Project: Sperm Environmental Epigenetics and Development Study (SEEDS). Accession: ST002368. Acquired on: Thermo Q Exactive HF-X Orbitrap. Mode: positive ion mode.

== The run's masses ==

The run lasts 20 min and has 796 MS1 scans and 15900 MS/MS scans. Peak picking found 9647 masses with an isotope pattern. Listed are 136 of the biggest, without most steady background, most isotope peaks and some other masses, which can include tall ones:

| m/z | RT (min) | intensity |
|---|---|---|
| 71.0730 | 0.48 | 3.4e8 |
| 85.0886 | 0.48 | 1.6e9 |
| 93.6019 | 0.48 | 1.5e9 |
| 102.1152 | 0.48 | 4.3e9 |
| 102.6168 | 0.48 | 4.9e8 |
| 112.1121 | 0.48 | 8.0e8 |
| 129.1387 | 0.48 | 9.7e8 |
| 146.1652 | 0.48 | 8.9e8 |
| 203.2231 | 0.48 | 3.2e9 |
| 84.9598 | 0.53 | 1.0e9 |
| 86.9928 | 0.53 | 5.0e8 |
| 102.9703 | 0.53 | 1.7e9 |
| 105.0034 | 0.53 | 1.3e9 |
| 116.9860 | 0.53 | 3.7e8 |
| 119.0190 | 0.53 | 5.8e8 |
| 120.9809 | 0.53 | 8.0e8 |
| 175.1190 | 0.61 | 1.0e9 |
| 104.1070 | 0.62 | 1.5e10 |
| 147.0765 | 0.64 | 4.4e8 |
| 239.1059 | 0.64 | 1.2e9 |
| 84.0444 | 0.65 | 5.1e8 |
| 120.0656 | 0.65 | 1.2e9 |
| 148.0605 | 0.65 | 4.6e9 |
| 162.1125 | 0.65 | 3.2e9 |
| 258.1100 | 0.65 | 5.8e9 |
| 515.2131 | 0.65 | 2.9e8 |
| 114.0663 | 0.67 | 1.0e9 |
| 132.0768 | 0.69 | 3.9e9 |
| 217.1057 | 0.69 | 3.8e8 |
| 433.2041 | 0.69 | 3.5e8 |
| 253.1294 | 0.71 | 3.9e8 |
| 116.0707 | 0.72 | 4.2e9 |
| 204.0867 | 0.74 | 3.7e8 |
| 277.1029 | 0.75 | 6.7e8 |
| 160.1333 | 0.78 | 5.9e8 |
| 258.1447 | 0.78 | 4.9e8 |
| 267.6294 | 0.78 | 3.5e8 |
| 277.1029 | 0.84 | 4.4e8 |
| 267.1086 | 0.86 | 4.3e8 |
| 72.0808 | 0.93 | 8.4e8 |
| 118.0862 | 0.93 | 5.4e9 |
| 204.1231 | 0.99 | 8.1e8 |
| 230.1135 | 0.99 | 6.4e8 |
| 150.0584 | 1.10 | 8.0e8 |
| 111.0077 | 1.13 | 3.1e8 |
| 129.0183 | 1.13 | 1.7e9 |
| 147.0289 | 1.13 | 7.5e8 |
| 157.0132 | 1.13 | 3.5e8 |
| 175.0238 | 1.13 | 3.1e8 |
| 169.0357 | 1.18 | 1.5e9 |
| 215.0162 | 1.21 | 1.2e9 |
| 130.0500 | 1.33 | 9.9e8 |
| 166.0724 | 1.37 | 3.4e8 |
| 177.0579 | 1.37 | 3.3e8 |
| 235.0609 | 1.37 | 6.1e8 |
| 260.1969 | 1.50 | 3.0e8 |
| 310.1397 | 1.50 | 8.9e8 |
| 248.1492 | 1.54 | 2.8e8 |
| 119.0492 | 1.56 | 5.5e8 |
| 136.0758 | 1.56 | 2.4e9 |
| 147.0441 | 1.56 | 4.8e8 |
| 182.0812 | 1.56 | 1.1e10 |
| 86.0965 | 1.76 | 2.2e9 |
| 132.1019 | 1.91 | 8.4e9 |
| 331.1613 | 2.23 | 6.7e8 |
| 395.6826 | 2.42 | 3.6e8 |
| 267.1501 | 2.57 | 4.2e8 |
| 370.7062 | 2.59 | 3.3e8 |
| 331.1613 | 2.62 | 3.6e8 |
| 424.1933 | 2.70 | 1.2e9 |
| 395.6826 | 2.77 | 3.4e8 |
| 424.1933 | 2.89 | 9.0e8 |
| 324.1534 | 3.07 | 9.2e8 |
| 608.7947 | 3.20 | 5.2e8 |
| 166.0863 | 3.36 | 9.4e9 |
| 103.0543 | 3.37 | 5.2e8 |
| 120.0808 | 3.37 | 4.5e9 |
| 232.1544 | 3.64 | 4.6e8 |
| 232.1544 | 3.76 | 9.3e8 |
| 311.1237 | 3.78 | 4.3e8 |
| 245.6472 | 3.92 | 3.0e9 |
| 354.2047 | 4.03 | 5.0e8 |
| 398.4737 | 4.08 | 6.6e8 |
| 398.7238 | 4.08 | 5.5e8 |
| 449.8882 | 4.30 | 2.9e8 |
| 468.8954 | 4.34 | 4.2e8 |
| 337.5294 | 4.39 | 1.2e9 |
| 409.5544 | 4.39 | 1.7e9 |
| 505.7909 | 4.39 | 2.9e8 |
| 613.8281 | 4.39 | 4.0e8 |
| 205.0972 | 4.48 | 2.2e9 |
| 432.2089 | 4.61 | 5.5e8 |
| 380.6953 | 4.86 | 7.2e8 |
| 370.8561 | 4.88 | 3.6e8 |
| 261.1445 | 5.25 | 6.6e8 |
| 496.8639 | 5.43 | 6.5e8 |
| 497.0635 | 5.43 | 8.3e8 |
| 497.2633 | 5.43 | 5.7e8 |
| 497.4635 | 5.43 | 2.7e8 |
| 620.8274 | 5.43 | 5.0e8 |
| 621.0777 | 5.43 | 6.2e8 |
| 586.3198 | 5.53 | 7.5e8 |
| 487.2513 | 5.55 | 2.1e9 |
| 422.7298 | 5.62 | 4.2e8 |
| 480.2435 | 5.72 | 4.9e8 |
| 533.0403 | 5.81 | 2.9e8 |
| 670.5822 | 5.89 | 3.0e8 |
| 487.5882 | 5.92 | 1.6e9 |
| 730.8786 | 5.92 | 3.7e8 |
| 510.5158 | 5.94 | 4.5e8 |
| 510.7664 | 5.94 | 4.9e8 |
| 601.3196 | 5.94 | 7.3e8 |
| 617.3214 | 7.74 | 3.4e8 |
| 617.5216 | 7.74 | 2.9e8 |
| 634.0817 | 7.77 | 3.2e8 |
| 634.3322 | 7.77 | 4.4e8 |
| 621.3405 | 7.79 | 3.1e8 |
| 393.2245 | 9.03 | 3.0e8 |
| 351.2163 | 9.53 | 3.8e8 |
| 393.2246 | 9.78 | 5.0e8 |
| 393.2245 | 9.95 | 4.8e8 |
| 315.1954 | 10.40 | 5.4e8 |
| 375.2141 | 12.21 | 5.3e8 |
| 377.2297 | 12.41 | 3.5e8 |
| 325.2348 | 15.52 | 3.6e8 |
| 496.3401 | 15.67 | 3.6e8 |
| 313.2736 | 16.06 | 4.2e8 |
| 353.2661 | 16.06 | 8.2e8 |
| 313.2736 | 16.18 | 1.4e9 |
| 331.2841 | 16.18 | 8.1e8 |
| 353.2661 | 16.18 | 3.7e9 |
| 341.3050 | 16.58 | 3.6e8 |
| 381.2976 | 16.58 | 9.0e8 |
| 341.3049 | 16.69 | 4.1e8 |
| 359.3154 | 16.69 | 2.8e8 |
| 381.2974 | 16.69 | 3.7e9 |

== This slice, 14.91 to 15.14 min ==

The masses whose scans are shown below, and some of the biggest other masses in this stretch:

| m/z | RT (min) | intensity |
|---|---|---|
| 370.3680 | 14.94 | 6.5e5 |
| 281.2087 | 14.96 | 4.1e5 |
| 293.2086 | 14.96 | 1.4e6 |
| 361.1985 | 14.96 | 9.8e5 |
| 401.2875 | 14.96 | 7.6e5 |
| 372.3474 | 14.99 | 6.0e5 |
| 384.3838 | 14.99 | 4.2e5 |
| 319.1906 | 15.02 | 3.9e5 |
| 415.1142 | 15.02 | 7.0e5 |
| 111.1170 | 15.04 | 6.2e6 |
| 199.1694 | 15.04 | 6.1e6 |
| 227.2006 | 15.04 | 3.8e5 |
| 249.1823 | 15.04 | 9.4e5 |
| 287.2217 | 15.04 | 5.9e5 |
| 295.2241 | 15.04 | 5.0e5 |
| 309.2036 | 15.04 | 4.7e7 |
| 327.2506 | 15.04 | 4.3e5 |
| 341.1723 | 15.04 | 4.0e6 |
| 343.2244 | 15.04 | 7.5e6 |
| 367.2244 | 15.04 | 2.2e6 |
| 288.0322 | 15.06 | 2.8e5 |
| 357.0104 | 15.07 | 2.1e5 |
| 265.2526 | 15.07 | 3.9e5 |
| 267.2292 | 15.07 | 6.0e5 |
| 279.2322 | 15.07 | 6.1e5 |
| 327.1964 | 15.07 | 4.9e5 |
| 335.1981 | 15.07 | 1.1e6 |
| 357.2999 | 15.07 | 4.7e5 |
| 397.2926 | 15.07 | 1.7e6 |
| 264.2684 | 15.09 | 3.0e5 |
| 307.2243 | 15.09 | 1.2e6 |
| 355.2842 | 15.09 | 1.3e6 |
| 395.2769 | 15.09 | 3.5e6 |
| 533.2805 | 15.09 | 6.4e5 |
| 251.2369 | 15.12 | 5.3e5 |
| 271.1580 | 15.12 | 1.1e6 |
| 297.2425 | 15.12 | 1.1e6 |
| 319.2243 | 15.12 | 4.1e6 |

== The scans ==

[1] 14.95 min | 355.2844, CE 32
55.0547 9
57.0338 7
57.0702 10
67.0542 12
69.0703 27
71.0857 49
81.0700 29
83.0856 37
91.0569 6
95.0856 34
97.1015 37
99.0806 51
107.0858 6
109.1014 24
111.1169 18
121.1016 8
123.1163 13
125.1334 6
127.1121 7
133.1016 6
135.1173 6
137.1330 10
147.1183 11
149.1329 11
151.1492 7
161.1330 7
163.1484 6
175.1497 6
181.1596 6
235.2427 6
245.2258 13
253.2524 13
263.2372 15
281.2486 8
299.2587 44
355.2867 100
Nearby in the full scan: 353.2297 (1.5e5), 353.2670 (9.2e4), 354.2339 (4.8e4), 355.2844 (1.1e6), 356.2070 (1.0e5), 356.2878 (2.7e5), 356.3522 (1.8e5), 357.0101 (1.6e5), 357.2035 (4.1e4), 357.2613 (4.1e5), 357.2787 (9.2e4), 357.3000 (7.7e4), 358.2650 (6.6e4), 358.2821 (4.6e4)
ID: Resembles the [M+H-H2O]+ spectrum of MG 16:1 (m/z 311.2581); the precursor differs by +C2H4O. Ion formula C21H39O4+. The link is tentative.
Peak formulas, by exact mass: 55.0547 C4H7+; 57.0338 C3H5O+; 57.0702 C4H9+; 67.0542 C5H7+; 69.0703 C5H9+; 71.0857 C5H11+; 81.0700 C6H9+; 83.0856 C6H11+; 95.0856 C7H11+; 97.1015 C7H13+; 99.0806 C6H11O+; 107.0858 C8H11+; 109.1014 C8H13+; 111.1169 C8H15+; 121.1016 C9H13+; 123.1163 C9H15+; 125.1334 C9H17+; 127.1121 C8H15O+; 135.1173 C10H15+; 137.1330 C10H17+; 149.1329 C11H17+; 151.1492 C11H19+; 163.1484 C12H19+; 181.1596 C12H21O+; 263.2372 C18H31O+ loss of C3H8O3; 281.2486 C18H33O2+ loss of C3H6O2; 355.2867 precursor

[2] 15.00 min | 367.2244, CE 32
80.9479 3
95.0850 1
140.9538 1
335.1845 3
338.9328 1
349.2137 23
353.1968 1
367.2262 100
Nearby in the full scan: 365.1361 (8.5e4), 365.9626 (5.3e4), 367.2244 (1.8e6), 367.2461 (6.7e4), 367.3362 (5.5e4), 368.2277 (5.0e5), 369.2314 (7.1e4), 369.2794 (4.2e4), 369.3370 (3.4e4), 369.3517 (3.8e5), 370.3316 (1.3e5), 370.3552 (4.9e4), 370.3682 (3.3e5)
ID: Ion formula probably C22H32NaO3+. (p = 0.53).
Peak formulas, by exact mass: 95.0850 C7H11+; 349.2137 C22H30NaO2+ loss of H2O; 367.2262 precursor

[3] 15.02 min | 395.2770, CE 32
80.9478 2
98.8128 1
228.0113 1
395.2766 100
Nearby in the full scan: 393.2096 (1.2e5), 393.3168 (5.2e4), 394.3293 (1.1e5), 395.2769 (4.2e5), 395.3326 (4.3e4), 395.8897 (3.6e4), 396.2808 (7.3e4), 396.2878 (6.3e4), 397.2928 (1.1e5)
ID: Ion formula probably C21H40NaO5+. Another ion of the same compound would help confirm this.

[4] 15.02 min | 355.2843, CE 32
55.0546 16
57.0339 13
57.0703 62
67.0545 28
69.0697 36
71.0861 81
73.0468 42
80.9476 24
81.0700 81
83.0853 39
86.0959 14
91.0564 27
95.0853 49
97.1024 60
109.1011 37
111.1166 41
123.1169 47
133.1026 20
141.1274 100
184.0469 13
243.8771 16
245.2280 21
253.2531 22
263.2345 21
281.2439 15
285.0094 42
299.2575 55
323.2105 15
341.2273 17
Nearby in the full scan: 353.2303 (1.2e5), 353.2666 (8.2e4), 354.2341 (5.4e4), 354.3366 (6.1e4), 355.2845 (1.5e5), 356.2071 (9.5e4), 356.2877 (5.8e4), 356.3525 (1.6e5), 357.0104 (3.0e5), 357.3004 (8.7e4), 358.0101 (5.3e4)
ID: Small ions: 141.1274 C9H17O+, 123.1169 C9H15+, 111.1166 C8H15+, 109.1011 C8H13+, 95.0853 C7H11+, 86.0959 C5H12N+, 83.0853 C6H11+, 81.0700 C6H9+, 71.0861 C5H11+, 69.0697 C5H9+, 67.0545 C5H7+, 57.0703 C4H9+, 57.0339 C3H5O+, 55.0546 C4H7+. No formula scored well. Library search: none.

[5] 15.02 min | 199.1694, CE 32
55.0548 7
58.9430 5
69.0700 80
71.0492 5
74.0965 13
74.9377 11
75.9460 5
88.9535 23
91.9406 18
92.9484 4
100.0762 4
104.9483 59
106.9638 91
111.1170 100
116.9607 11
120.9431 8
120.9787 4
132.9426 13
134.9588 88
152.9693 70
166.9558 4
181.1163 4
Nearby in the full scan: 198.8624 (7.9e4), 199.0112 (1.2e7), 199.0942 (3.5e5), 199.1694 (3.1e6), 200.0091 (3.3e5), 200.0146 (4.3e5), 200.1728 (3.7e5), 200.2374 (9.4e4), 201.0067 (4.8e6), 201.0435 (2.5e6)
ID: The ion is C12H23O2+. Some main peaks are unassigned, so the spectrum may be mixed. The spectrum may be mixed.

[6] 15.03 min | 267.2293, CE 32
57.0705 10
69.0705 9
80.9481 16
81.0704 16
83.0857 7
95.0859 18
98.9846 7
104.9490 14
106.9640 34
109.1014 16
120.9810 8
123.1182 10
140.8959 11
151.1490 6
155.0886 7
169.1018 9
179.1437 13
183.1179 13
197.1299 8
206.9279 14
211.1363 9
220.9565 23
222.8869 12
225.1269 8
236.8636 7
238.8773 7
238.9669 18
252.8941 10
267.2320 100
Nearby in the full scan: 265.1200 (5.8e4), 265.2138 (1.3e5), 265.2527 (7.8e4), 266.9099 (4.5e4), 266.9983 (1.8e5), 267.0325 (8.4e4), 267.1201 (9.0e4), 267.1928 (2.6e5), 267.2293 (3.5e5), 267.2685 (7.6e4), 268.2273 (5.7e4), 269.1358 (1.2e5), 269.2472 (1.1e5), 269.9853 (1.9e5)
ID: Small ions: 57.0705 C4H9+. No formula scored well. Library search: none. The spectrum may be mixed.

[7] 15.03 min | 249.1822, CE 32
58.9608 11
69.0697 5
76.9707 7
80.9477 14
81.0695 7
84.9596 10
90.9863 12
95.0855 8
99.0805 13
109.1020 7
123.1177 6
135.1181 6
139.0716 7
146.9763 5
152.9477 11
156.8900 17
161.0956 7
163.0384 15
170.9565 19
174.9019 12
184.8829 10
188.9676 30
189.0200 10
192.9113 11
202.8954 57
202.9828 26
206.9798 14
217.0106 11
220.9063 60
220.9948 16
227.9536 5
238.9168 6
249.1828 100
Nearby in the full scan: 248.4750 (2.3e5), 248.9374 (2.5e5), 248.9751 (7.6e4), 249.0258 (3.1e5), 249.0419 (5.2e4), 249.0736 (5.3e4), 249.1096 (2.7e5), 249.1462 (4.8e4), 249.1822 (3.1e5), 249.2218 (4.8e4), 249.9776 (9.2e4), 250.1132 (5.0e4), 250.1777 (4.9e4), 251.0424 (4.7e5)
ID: Reads as inorganic or metal-containing ion. (p = 0.80) The spectrum may be mixed.

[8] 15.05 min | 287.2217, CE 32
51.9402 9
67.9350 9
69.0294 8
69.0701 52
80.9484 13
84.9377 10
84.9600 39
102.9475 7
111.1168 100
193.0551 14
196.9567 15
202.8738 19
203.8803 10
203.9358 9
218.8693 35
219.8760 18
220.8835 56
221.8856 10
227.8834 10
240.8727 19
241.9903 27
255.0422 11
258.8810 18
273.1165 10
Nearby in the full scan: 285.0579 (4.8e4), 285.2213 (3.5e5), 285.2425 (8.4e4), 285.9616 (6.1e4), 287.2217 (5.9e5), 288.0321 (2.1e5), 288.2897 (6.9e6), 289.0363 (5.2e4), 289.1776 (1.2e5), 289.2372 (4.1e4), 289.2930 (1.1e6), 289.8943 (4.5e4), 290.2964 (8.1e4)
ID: [M+H]+ of C16H30O4, probably 2,2,4-Trimethyl-1,3-pentadienol diisobutyrate, CC(C)C(=O)OCC(C)(C)C(OC(=O)C(C)C)C(C)C. Some main peaks are unassigned, so the spectrum may be mixed.

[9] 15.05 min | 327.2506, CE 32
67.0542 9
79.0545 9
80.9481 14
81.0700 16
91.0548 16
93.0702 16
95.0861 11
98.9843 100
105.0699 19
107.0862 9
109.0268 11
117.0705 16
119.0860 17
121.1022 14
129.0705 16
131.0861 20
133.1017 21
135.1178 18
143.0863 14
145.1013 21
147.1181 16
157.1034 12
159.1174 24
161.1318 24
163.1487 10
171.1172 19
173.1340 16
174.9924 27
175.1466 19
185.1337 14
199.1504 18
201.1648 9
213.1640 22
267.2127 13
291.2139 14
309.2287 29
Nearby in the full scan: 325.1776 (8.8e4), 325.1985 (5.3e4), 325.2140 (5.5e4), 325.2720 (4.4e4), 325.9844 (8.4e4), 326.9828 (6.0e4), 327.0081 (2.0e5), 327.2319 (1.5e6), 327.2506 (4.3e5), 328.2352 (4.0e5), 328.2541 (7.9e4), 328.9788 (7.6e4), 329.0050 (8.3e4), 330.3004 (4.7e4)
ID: Small ions: 119.0860 C9H11+, 117.0705 C9H9+, 107.0862 C8H11+, 105.0699 C8H9+, 95.0861 C7H11+, 93.0702 C7H9+, 91.0548 C7H7+, 81.0700 C6H9+, 79.0545 C6H7+, 67.0542 C5H7+. Commonly read as 91.0548 (benzyl or tropylium), though other structures fit. No formula scored well. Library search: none. The spectrum may be mixed.

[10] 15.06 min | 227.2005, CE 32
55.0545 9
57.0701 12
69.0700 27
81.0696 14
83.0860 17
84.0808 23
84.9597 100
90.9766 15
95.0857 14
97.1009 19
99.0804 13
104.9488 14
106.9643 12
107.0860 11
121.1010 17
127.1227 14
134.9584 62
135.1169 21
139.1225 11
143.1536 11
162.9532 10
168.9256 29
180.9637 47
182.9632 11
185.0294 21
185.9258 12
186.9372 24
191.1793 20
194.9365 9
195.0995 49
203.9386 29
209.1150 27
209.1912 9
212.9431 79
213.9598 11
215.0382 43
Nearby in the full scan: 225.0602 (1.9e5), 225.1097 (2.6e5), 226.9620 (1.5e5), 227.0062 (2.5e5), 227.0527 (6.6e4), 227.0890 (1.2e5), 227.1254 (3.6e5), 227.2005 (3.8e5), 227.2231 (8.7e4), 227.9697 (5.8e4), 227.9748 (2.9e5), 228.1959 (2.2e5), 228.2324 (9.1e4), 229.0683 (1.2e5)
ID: Small ions: 99.0804 C6H11O+, 97.1009 C7H13+, 95.0857 C7H11+, 83.0860 C6H11+, 81.0696 C6H9+, 69.0700 C5H9+, 57.0701 C4H9+, 55.0545 C4H7+. No formula scored well. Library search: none. The spectrum may be mixed.

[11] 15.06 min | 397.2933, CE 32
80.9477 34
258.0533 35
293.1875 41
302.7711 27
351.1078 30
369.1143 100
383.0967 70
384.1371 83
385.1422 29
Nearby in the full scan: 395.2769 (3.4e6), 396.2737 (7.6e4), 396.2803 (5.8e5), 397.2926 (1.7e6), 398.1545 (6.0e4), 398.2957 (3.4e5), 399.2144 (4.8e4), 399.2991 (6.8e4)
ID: Ion formula probably C23H41O5+. A better scan would help confirm this. Some main peaks are unassigned, so the spectrum may be mixed.

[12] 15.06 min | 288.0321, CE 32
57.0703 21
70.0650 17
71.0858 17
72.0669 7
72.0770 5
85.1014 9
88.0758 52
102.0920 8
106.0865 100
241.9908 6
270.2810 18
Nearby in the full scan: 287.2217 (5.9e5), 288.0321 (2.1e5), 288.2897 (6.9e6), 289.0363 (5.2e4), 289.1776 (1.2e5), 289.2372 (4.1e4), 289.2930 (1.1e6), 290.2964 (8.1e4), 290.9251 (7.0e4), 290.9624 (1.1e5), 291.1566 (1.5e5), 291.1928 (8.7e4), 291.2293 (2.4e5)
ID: Small ions: 85.1014 C6H13+, 71.0858 C5H11+, 70.0650 C4H8N+, 57.0703 C4H9+. Commonly read as 70.0650 (proline immonium), though other structures fit. No formula scored well. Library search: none. The spectrum may be mixed.

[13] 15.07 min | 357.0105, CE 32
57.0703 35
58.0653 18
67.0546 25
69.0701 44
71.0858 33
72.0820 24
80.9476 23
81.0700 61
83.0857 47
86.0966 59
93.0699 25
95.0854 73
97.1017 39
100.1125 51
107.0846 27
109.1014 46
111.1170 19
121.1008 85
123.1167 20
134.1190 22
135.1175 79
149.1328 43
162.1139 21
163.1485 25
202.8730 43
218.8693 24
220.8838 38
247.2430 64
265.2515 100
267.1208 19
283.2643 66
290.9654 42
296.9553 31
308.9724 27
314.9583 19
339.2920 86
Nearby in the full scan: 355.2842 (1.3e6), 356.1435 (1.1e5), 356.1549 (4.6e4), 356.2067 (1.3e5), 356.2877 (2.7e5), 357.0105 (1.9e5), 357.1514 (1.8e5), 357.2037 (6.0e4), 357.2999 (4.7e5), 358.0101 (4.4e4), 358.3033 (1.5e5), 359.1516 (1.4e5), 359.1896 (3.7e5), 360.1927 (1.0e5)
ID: Small ions: 149.1328 C11H17+, 135.1175 C10H15+, 123.1167 C9H15+, 121.1008 C9H13+, 111.1170 C8H15+, 109.1014 C8H13+, 100.1125 C6H14N+, 97.1017 C7H13+, 95.0854 C7H11+, 93.0699 C7H9+, 86.0966 C5H12N+, 83.0857 C6H11+, 81.0700 C6H9+, 71.0858 C5H11+, 69.0701 C5H9+, 67.0546 C5H7+, 58.0653 C3H8N+, 57.0703 C4H9+. Commonly read as 86.0966 (leucine or isoleucine immonium), though other structures fit. No formula scored well. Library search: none. The spectrum may be mixed.

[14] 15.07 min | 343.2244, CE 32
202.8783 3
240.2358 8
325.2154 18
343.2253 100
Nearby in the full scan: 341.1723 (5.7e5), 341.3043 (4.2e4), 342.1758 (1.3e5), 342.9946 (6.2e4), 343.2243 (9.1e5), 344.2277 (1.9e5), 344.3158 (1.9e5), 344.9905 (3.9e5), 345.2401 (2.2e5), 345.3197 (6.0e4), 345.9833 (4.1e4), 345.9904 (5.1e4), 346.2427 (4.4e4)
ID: Ion formula probably C20H32NaO3+.

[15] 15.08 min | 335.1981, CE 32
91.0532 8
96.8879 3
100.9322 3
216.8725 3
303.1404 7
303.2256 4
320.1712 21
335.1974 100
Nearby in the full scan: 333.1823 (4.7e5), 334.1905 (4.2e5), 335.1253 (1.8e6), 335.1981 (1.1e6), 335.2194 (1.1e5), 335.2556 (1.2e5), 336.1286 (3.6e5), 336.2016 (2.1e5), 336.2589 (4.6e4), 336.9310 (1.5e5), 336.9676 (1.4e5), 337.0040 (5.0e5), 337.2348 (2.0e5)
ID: The ion is C21H28NaO2+. A better scan would help confirm this. The spectrum may be mixed.

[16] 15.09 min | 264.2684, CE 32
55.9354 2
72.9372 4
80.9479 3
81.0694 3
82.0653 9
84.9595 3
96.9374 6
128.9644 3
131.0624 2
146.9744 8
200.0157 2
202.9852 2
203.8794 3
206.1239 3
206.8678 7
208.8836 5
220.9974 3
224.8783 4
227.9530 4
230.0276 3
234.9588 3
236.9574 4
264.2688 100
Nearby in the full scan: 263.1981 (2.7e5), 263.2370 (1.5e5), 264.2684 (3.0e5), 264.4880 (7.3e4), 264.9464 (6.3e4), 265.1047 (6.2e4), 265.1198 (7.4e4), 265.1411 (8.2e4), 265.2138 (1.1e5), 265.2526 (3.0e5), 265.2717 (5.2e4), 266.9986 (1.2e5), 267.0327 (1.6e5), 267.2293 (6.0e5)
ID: Ion formula probably C18H34N+. A better scan would help confirm this.

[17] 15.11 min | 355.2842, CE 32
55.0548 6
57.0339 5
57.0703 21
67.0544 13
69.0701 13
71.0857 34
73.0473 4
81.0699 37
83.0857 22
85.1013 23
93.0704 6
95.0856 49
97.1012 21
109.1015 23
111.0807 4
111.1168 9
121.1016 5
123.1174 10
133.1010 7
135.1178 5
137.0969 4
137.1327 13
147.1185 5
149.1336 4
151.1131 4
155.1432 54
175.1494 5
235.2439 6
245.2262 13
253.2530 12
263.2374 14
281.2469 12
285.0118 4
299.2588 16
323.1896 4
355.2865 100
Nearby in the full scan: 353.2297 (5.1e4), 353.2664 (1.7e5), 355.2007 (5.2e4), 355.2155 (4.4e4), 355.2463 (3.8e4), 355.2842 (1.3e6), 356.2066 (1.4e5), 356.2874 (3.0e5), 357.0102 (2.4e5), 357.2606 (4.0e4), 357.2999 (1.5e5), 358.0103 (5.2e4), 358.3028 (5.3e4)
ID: The ion is C21H39O4+. (p = 1.00).
Peak formulas, by exact mass: 55.0548 C4H7+; 57.0339 C3H5O+; 57.0703 C4H9+; 67.0544 C5H7+; 69.0701 C5H9+; 71.0857 C5H11+; 81.0699 C6H9+; 83.0857 C6H11+; 85.1013 C6H13+; 93.0704 C7H9+; 95.0856 C7H11+; 97.1012 C7H13+; 109.1015 C8H13+; 111.0807 C7H11O+; 111.1168 C8H15+; 121.1016 C9H13+; 123.1174 C9H15+; 133.1010 C10H13+; 135.1178 C10H15+; 137.0969 C9H13O+; 137.1327 C10H17+; 155.1432 C10H19O+; 245.2262 C18H29+; 253.2530 C17H33O+; 263.2374 C18H31O+ loss of C3H8O3; 281.2469 C18H33O2+ loss of C3H6O2; 299.2588 C18H35O3+ loss of C3H4O; 355.2865 precursor

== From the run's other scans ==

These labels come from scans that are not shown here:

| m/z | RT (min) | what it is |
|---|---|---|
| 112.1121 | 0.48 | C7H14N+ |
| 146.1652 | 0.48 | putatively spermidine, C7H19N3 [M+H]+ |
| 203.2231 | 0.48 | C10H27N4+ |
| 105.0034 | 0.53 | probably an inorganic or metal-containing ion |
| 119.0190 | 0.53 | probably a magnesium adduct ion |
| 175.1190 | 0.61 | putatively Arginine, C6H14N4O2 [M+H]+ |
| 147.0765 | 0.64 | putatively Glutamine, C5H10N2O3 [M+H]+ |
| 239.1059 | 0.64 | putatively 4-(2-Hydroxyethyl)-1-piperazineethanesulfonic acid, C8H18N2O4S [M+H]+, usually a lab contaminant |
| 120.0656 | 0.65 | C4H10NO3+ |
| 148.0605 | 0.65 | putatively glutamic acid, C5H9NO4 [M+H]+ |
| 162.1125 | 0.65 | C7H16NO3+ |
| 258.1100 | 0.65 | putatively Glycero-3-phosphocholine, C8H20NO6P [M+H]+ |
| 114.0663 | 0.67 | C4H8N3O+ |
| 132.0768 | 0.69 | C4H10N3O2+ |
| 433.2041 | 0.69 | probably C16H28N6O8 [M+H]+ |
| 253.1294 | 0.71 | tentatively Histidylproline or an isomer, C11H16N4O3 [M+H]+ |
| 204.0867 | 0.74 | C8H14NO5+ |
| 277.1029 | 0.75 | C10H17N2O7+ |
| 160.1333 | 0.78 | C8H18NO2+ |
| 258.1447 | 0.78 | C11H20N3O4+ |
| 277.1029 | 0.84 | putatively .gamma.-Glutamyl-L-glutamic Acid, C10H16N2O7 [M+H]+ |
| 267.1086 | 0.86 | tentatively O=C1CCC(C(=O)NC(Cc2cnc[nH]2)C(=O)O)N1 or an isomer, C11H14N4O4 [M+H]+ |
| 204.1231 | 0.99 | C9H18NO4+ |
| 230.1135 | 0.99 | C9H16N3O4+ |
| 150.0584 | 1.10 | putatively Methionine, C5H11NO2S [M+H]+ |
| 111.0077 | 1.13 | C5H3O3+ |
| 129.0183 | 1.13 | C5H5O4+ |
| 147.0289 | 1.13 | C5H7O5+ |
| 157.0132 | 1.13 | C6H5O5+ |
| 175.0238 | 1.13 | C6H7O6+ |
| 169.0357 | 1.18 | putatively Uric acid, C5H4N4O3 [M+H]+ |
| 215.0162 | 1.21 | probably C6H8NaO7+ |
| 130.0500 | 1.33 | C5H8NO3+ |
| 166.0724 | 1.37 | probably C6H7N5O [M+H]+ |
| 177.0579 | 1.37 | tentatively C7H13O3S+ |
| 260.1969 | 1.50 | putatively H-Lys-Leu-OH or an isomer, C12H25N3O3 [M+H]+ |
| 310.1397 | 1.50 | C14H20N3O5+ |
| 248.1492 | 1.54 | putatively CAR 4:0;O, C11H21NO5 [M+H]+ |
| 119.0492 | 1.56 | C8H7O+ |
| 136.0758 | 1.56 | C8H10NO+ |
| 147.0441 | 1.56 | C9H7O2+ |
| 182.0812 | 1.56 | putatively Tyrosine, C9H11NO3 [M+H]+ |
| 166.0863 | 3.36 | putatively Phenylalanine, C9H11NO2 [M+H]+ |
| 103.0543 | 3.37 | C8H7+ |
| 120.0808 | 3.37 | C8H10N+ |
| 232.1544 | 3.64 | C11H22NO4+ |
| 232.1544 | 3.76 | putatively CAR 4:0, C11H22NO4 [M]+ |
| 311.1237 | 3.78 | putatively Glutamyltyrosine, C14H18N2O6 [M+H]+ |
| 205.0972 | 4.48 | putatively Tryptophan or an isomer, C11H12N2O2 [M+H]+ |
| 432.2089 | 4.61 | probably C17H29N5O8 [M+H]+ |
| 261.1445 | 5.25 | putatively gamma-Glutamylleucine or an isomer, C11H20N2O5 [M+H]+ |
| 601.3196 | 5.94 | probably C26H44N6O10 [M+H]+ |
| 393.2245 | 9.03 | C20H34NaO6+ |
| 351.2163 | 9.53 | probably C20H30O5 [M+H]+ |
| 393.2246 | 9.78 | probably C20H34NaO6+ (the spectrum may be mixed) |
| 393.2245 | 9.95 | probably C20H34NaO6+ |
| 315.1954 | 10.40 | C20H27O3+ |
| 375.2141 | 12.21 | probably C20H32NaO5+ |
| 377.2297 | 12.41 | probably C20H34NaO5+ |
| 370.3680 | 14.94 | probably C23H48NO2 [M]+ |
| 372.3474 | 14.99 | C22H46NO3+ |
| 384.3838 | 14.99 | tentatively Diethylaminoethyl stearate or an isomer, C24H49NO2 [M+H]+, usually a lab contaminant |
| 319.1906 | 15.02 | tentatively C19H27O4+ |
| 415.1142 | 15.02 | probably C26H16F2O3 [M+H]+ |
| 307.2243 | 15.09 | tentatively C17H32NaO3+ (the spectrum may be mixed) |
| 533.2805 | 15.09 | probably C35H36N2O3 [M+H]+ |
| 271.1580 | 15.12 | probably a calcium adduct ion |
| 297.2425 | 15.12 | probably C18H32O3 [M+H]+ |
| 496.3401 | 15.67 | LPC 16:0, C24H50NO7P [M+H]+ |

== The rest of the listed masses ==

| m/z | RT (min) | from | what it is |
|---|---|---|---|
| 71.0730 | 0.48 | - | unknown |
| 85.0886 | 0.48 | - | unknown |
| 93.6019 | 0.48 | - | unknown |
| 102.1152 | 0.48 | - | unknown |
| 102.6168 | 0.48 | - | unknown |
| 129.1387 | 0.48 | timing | probably [M+H-NH3]+ of the molecule that gives 146.1652 (putatively spermidine) |
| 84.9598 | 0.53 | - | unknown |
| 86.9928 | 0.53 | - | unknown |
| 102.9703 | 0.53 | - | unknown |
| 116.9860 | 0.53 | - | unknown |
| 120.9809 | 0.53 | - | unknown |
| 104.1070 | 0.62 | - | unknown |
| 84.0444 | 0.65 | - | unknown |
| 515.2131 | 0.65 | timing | probably [2M+H]+ of the molecule that gives 258.1100 (putatively Glycero-3-phosphocholine) |
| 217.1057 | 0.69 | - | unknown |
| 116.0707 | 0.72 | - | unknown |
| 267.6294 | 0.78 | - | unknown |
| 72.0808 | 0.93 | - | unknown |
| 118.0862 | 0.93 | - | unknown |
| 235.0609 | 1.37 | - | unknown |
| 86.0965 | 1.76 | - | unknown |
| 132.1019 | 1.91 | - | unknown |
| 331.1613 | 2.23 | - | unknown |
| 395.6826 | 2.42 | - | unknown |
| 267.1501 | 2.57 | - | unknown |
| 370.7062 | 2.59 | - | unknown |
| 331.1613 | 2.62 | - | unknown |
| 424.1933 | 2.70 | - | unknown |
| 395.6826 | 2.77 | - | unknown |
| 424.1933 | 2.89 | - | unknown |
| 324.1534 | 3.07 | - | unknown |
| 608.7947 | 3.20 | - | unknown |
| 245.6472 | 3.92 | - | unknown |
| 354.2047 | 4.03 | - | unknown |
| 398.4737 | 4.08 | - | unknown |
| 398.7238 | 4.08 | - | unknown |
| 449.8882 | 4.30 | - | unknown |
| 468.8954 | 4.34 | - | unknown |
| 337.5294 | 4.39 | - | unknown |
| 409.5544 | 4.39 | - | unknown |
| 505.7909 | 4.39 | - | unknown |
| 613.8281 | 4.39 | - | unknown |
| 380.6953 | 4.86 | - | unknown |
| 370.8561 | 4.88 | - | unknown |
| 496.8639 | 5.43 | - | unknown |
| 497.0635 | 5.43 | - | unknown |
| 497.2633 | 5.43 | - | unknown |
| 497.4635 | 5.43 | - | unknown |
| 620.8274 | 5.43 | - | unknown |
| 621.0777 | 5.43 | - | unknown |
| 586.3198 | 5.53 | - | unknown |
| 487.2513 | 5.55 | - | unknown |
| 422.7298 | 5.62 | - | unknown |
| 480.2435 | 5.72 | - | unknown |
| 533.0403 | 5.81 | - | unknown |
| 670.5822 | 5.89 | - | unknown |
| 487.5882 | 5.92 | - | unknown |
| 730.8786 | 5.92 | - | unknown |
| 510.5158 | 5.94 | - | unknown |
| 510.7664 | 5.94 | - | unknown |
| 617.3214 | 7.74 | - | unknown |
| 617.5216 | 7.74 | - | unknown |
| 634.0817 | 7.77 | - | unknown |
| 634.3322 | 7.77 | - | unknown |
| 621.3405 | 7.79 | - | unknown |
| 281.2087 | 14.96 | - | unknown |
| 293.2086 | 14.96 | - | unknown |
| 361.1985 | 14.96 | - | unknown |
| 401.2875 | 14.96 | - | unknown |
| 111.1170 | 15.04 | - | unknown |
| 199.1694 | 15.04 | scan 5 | probably C12H23O2+ (the spectrum may be mixed) |
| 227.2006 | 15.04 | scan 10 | unknown |
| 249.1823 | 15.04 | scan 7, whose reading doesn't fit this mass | unknown |
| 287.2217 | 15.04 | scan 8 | likely 2,2,4-Trimethyl-1,3-pentadienol diisobutyrate, C16H30O4 [M+H]+ (the spectrum may be mixed), usually a lab contaminant |
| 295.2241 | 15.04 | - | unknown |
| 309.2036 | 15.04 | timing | probably [M+Na]+ of the molecule that gives 287.2217 (C16H30O4), usually a lab contaminant |
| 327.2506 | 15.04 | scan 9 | unknown |
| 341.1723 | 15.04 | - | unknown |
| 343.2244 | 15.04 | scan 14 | tentatively C20H32NaO3+ |
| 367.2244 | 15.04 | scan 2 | tentatively C22H32NaO3+ |
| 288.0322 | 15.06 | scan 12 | unknown |
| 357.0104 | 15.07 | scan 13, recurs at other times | unknown (perhaps background, or a peak's tail) |
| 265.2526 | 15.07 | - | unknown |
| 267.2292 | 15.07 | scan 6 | unknown |
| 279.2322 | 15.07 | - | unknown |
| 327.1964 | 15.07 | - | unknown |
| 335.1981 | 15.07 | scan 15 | probably C21H28NaO2+ (the spectrum may be mixed) |
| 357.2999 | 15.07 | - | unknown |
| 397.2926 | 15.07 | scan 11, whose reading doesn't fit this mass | unknown |
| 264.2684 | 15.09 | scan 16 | tentatively C18H34N+ |
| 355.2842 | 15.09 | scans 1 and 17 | C21H39O4+ |
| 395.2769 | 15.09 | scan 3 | tentatively C21H40NaO5+ |
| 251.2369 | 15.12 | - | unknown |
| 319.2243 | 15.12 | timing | probably [M+Na]+ of the molecule that gives 297.2425 (C18H32O3) |
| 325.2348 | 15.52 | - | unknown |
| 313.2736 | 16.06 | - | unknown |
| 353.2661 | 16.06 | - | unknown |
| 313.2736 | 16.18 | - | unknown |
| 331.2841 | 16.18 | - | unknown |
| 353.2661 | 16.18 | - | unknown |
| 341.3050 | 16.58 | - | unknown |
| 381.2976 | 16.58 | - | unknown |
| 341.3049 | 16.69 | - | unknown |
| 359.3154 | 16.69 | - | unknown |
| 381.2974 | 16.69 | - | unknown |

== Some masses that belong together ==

- At 0.48 min, 2 masses probably come from one molecule, putatively spermidine (C7H19N3): 146.1652 [M+H]+ and 129.1387 [M+H-NH3]+.
- At 0.65 min, 2 masses probably come from one molecule, putatively Glycero-3-phosphocholine (C8H20NO6P): 258.1100 [M+H]+ and 515.2131 [2M+H]+.
- At 15.04 min, 2 masses probably come from one molecule, likely 2,2,4-Trimethyl-1,3-pentadienol diisobutyrate (C16H30O4), usually a lab contaminant: 287.2217 [M+H]+ and 309.2036 [M+Na]+.
- At 15.12 min, 2 masses probably come from one molecule, C18H32O3: 297.2425 [M+H]+ and 319.2243 [M+Na]+.